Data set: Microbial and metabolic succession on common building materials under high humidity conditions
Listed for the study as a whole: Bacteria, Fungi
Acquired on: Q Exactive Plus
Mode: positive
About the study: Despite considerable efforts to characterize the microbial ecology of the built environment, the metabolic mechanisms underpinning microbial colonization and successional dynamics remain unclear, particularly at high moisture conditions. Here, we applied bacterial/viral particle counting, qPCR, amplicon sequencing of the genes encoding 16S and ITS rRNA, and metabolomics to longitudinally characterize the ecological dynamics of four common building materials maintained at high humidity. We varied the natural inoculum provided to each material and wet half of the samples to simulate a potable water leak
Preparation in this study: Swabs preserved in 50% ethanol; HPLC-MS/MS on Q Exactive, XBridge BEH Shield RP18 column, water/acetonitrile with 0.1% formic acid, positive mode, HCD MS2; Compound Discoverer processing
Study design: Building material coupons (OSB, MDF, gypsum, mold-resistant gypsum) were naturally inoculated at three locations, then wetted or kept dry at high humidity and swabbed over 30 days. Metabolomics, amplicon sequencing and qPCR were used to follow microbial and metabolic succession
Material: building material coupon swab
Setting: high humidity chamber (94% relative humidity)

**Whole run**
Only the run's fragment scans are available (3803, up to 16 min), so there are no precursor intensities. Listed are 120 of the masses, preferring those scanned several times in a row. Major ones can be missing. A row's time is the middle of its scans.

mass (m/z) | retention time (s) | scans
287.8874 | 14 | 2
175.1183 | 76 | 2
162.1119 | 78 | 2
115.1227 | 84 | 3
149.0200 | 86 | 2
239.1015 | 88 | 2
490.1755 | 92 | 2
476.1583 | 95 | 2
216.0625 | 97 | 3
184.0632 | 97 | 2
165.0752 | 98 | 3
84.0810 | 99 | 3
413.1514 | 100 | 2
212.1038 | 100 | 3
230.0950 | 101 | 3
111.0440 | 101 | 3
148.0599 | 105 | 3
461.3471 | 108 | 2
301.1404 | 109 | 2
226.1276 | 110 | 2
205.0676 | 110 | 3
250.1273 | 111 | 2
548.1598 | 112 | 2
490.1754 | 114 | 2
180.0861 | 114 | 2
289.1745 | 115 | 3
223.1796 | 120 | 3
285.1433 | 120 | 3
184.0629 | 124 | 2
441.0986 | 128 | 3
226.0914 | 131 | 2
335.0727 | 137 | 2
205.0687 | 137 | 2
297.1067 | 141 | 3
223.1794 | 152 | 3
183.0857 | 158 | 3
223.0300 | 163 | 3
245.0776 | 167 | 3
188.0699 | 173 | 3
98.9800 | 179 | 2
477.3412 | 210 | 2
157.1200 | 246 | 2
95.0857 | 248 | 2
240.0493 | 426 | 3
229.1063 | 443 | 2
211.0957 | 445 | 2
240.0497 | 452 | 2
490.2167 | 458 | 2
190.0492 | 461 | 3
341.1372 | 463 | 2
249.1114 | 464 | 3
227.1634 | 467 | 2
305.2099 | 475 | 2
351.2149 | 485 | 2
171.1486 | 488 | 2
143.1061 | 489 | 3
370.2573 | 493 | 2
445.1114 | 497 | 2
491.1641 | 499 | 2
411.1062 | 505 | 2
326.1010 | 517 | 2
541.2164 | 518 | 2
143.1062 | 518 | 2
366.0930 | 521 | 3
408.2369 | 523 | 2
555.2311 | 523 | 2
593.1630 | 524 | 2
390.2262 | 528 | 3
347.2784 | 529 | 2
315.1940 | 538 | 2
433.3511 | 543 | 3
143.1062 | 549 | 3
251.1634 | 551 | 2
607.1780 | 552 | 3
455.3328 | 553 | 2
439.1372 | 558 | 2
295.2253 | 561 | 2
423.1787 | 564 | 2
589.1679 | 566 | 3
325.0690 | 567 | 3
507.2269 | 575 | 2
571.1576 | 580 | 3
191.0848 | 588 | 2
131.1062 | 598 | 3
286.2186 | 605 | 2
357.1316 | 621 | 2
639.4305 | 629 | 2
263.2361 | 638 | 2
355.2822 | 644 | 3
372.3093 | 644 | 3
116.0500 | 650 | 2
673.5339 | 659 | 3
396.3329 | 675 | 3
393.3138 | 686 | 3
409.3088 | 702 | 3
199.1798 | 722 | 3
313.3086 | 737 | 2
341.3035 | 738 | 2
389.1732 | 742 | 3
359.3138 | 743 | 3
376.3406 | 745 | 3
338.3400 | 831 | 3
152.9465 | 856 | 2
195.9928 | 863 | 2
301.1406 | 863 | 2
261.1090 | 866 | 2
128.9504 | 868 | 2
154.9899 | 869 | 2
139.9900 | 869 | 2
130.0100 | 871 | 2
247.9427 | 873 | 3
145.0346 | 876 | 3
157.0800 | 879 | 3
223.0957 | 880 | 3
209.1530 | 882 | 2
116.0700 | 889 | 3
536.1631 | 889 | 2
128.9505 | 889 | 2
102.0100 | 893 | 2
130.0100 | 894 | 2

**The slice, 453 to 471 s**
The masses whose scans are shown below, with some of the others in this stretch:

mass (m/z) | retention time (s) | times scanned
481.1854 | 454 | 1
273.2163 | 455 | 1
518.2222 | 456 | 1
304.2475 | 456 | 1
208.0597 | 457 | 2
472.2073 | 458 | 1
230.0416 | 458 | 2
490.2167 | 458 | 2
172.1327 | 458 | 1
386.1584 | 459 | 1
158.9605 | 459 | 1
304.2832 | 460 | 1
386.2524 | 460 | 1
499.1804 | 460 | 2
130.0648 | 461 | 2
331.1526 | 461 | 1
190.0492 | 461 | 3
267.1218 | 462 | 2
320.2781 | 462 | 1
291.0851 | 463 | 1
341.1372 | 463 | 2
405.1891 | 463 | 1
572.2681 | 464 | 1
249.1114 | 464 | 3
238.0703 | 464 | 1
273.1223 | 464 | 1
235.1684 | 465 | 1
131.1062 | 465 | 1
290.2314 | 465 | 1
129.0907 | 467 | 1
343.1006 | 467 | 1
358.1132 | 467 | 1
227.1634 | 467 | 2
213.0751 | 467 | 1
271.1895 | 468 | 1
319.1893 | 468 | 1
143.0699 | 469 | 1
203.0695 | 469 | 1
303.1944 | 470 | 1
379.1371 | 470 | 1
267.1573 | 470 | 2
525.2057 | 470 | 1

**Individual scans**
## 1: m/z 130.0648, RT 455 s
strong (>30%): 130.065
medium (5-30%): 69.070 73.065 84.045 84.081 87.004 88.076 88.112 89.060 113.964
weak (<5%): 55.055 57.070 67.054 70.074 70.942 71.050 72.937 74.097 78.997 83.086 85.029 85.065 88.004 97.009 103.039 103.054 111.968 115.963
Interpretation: Best ion formula, uncertain: C9H8N+. The call may need more than this one scan.

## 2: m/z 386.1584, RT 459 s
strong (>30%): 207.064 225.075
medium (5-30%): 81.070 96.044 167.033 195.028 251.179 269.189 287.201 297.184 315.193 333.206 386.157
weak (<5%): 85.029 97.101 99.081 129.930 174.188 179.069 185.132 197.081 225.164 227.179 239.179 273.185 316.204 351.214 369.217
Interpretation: Likely formula C21H23NO6 ([M+H]+, ion C21H24NO6+). This scan alone may not settle the call. Estimated probability 0.80.
Annotated peaks:
  386.157 precursor
  251.179 C19H23+
  225.164 C17H21+
  225.075 C11H13O5+
  207.064 C11H11O4+
  195.028 C9H7O5+
  167.033 C8H7O4+
  96.044 C5H6NO+
  81.070 C6H9+

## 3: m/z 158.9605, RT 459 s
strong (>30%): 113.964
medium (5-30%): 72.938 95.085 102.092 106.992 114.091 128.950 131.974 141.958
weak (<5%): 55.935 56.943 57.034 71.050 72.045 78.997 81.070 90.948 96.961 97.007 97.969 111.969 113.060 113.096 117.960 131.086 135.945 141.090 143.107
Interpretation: Reads as inorganic or metal-containing ion. Estimated probability 0.80.

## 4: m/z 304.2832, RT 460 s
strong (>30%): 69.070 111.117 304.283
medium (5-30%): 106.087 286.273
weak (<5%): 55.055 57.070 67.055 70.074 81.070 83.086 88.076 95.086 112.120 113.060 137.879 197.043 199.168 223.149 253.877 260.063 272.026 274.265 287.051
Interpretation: The ion is C17H38NO3+. Estimated probability 1.00.
Annotated peaks:
  304.283 precursor
  286.273 C17H36NO2+
  111.117 C8H15+
  69.070 C5H9+

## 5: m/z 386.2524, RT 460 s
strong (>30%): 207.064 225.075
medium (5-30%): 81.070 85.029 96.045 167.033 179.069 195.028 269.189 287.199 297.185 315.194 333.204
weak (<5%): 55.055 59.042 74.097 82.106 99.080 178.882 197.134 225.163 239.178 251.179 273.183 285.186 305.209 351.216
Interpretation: Best ion formula, uncertain: C20H36NO6+. Estimated probability 0.61.
Annotated peaks:
  333.204 C20H29O4+
  315.194 C20H27O3+
  297.185 C20H25O2+
  287.199 C19H27O2+
  269.189 C19H25O+
  251.179 C19H23+
  207.064 C11H11O4+
  195.028 C9H7O5+
  167.033 C8H7O4+
  85.029 C4H5O2+
  81.070 C6H9+
Ranked candidates for C20H32O6 [M+NH4]+:
  C=C1C(=O)OC2(C)CCC1CC(O)C1(C)CCC(O1)C(C)(O)CCC2O (0.14)
  none of these (0.86)

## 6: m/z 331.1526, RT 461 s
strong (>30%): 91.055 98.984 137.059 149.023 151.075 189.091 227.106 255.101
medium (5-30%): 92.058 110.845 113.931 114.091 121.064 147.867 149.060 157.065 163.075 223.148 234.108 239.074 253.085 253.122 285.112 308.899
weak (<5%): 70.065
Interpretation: Likely formula C19H22O5 ([M+H]+, ion C19H23O5+). Estimated probability 0.87.
Annotated peaks:
  285.112 C17H17O4+
  255.101 C16H15O3+
  253.122 C17H17O2+
  253.085 C16H13O3+
  227.106 C15H15O2+
  223.148 C17H19+
  189.091 C12H13O2+
  163.075 C10H11O2+
  157.065 C11H9O+
  151.075 C9H11O2+
  149.060 C9H9O2+
  149.023 C8H5O3+
  137.059 C8H9O2+
  121.064 C8H9O+
  91.055 C7H7+

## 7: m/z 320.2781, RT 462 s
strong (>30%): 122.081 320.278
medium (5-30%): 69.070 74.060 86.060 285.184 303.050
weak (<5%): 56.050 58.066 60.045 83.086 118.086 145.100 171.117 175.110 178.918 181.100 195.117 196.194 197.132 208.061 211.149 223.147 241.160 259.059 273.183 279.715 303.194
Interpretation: Best ion formula, uncertain: C17H38NO4+. Estimated probability 0.61.
Annotated peaks:
  320.278 precursor
  145.100 C11H13+
  122.081 C4H12NO3+
  118.086 C5H12NO2+
  86.060 C4H8NO+
  74.060 C3H8NO+
  69.070 C5H9+
  56.050 C3H6N+

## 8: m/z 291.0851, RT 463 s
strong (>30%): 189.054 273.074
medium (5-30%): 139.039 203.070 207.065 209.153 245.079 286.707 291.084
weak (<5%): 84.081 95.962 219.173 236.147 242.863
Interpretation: Likely formula C15H14O6 ([M+H]+, ion C15H15O6+). Estimated probability 0.96.
Annotated peaks:
  291.084 precursor
  273.074 C15H13O5+
  245.079 C14H13O4+
  207.065 C11H11O4+
  203.070 C12H11O3+
  189.054 C11H9O3+
  139.039 C7H7O3+

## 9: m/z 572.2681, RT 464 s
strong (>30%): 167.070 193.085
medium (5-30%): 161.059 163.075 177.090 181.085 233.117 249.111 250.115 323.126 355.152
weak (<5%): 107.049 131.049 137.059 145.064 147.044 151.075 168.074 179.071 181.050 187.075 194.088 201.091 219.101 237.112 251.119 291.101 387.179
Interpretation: Likely formula C27H38O12 ([M+NH4]+, ion C27H42NO12+). Estimated probability 0.99.
Annotated peaks:
  249.111 C14H17O4+
  237.112 C13H17O4+
  233.117 C14H17O3+
  219.101 C13H15O3+
  193.085 C11H13O3+
  187.075 C12H11O2+
  181.085 C10H13O3+
  179.071 C10H11O3+
  177.090 C11H13O2+
  167.070 C9H11O3+
  163.075 C10H11O2+
  161.059 C10H9O2+
  151.075 C9H11O2+
Ranked candidates for C27H38O12 [M+NH4]+:
  Ssioriside, COc1cc(CC(CO)C(COC2OCC(O)C(O)C2O)Cc2cc(OC)c(O)c(OC)c2)cc(OC)c1O (0.44)
  none of these (0.56)

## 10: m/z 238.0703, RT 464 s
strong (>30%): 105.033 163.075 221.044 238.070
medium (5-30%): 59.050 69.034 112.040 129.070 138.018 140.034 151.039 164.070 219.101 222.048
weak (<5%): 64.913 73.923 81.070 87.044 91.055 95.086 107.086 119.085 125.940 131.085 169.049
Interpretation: Best ion formula, uncertain: C11H12NO5+. Estimated probability 0.76.
Annotated peaks:
  238.070 precursor
  221.044 C11H9O5+
  169.049 C8H9O4+
  164.070 C9H10NO2+
  163.075 C10H11O2+
  151.039 C8H7O3+
  140.034 C6H6NO3+
  138.018 C6H4NO3+
  129.070 C10H9+
  112.040 C5H6NO2+
  105.033 C7H5O+
  91.055 C7H7+
  87.044 C4H7O2+
  69.034 C4H5O+
  59.050 C3H7O+

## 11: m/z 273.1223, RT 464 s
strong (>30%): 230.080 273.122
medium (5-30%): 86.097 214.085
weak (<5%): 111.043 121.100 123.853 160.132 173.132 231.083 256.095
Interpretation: The ion is C15H17N2O3+. Estimated probability 0.96.
Annotated peaks:
  273.122 precursor
  256.095 C15H14NO3+
  230.080 C13H12NO3+
  214.085 C13H12NO2+
  173.132 C13H17+
  121.100 C9H13+
  111.043 C6H7O2+
  86.097 C5H12N+

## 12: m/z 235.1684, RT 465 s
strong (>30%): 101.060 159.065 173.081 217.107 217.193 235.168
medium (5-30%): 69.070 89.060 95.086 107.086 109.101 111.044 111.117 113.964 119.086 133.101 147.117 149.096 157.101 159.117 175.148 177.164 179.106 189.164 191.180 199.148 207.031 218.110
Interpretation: The ion is C15H23O2+. Estimated probability 0.97.
Annotated peaks:
  235.168 precursor
  199.148 C15H19+
  191.180 C14H23+
  189.164 C14H21+
  179.106 C11H15O2+
  177.164 C13H21+
  175.148 C13H19+
  159.117 C12H15+
  157.101 C12H13+
  149.096 C10H13O+
  147.117 C11H15+
  133.101 C10H13+
  119.086 C9H11+
  111.117 C8H15+
  111.044 C6H7O2+
  109.101 C8H13+
  107.086 C8H11+
  101.060 C5H9O2+
  95.086 C7H11+
  69.070 C5H9+

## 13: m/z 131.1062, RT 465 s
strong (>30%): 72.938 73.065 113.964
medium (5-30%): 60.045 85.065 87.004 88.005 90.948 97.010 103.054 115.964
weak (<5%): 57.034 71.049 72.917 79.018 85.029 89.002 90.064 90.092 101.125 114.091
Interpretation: Likely formula C7H14O2 ([M+H]+, ion C7H15O2+). Much of the strong signal is not assigned to this ion.

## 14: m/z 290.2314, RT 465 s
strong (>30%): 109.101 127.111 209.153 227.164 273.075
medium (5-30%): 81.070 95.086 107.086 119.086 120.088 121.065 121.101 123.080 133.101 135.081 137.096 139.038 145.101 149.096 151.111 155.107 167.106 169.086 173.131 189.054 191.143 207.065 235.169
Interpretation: Best ion formula, uncertain: C15H32NO4+. Estimated probability 0.51.
Annotated peaks:
  227.164 C13H23O3+
  209.153 C13H21O2+
  191.143 C13H19O+
  173.131 C13H17+
  155.107 C9H15O2+
  151.111 C10H15O+
  149.096 C10H13O+
  145.101 C11H13+
  137.096 C9H13O+
  135.081 C9H11O+
  133.101 C10H13+
  127.111 C8H15O+
  123.080 C8H11O+
  121.101 C9H13+
  121.065 C8H9O+
  119.086 C9H11+
  109.101 C8H13+
  107.086 C8H11+
  95.086 C7H11+
  81.070 C6H9+

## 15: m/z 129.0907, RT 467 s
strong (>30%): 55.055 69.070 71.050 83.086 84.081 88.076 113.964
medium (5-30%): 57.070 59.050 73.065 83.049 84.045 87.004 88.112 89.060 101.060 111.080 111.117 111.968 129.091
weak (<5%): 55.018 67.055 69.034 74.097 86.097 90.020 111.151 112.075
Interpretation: Precursor loses H2O to 111.080, C2H4 to 101.060, CH2O2 to 83.086, C2H4O2 to 69.070. Small ions: 111.080 C7H11O+, 89.060 C4H9O2+, 88.076 C4H10NO+, 84.081 C5H10N+, 84.045 C4H6NO+, 83.086 C6H11+, 83.049 C5H7O+, 73.065 C4H9O+, 71.050 C4H7O+, 69.070 C5H9+, 59.050 C3H7O+, 57.070 C4H9+, 55.055 C4H7+. Often a marker: 84.081 (lysine or pipecolate immonium); isomers are possible. Formula: undetermined. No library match.

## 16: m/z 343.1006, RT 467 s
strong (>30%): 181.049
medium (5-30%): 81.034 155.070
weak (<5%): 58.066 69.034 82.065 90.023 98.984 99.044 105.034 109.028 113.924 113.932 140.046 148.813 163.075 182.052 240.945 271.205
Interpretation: [M+H-H2O]+ of C15H20O10; probably COc1cc(C(=O)OCC2OC(O)C(O)C(O)C2O)cc(OC)c1O or a near isomer. Estimated probability 0.70.
Annotated peaks:
  181.049 C9H9O4+
  163.075 C10H11O2+
  155.070 C8H11O3+
  105.034 C7H5O+
  81.034 C5H5O+

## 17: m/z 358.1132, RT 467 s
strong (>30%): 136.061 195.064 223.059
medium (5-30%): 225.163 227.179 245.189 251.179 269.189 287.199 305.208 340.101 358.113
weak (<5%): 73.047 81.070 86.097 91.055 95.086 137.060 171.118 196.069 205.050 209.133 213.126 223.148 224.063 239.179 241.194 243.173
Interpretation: Formula: undetermined. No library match.

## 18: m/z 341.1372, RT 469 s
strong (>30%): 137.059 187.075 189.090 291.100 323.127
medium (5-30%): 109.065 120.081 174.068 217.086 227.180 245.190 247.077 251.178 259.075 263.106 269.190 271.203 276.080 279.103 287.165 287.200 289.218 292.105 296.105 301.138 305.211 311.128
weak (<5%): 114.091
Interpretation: The ion is C20H21O5+. Estimated probability 1.00.
Annotated peaks:
  323.127 C20H19O4+
  311.128 C19H19O4+
  296.105 C18H16O4+•
  291.100 C19H15O3+
  263.106 C18H15O2+
  259.075 C18H11O2+
  217.086 C13H13O3+
  189.090 C12H13O2+
  187.075 C12H11O2+
  137.059 C8H9O2+
  109.065 C7H9O+

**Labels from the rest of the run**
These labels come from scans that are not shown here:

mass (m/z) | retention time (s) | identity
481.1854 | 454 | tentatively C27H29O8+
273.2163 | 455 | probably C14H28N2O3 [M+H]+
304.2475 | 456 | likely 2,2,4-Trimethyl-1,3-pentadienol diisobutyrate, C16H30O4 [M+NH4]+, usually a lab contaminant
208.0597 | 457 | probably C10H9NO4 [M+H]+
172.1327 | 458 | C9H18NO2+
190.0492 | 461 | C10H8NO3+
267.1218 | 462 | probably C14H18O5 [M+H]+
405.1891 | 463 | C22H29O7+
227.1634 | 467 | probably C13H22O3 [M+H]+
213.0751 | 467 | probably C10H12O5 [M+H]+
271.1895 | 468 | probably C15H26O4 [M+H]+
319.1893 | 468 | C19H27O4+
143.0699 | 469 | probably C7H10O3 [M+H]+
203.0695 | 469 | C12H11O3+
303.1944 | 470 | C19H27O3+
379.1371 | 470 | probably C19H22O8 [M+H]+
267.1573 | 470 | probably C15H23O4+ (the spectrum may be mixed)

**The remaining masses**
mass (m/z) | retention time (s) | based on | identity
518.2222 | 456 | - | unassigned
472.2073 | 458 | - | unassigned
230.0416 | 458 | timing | probably [M+Na]+ of the molecule that gives 208.0597 (C10H9NO4)
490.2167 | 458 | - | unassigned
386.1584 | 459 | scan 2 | probably C21H23NO6 [M+H]+
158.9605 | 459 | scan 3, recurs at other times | probably an inorganic or metal-containing ion (perhaps background, or a peak's tail)
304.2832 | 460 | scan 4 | C17H38NO3+
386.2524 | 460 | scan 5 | tentatively C20H36NO6+
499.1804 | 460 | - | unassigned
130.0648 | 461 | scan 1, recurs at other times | tentatively C9H8N+ (perhaps background, or a peak's tail)
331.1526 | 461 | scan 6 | probably C19H22O5 [M+H]+
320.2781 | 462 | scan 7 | tentatively C17H38NO4+
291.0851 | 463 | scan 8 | probably C15H14O6 [M+H]+
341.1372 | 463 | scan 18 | C20H21O5+
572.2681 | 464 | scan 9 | probably C27H38O12 [M+NH4]+
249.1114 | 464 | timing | probably [M+H-H2O]+ of the molecule that gives 267.1218 (C14H18O5)
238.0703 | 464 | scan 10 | tentatively C11H12NO5+
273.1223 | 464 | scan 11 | C15H17N2O3+
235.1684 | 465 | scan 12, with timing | probably [M+H-2H2O]+ of the molecule that gives 271.1895 (C15H26O4)
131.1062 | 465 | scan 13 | probably C7H14O2 [M+H]+ (the spectrum may be mixed)
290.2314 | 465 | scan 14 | tentatively C15H32NO4+
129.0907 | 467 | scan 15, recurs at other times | unassigned (perhaps background, or a peak's tail)
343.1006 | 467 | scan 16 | likely COc1cc(C(=O)OCC2OC(O)C(O)C(O)C2O)cc(OC)c1O or an isomer, C15H20O10 [M+H-H2O]+
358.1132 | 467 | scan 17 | unassigned
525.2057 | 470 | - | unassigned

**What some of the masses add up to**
- At 457 s, 2 masses probably come from one molecule, C10H9NO4: 208.0597 [M+H]+ and 230.0416 [M+Na]+.
- At 462 s, 2 masses probably come from one molecule, C14H18O5: 267.1218 [M+H]+ and 249.1114 [M+H-H2O]+.
- At 468 s, 2 masses probably come from one molecule, C15H26O4: 271.1895 [M+H]+ and 235.1684 [M+H-2H2O]+.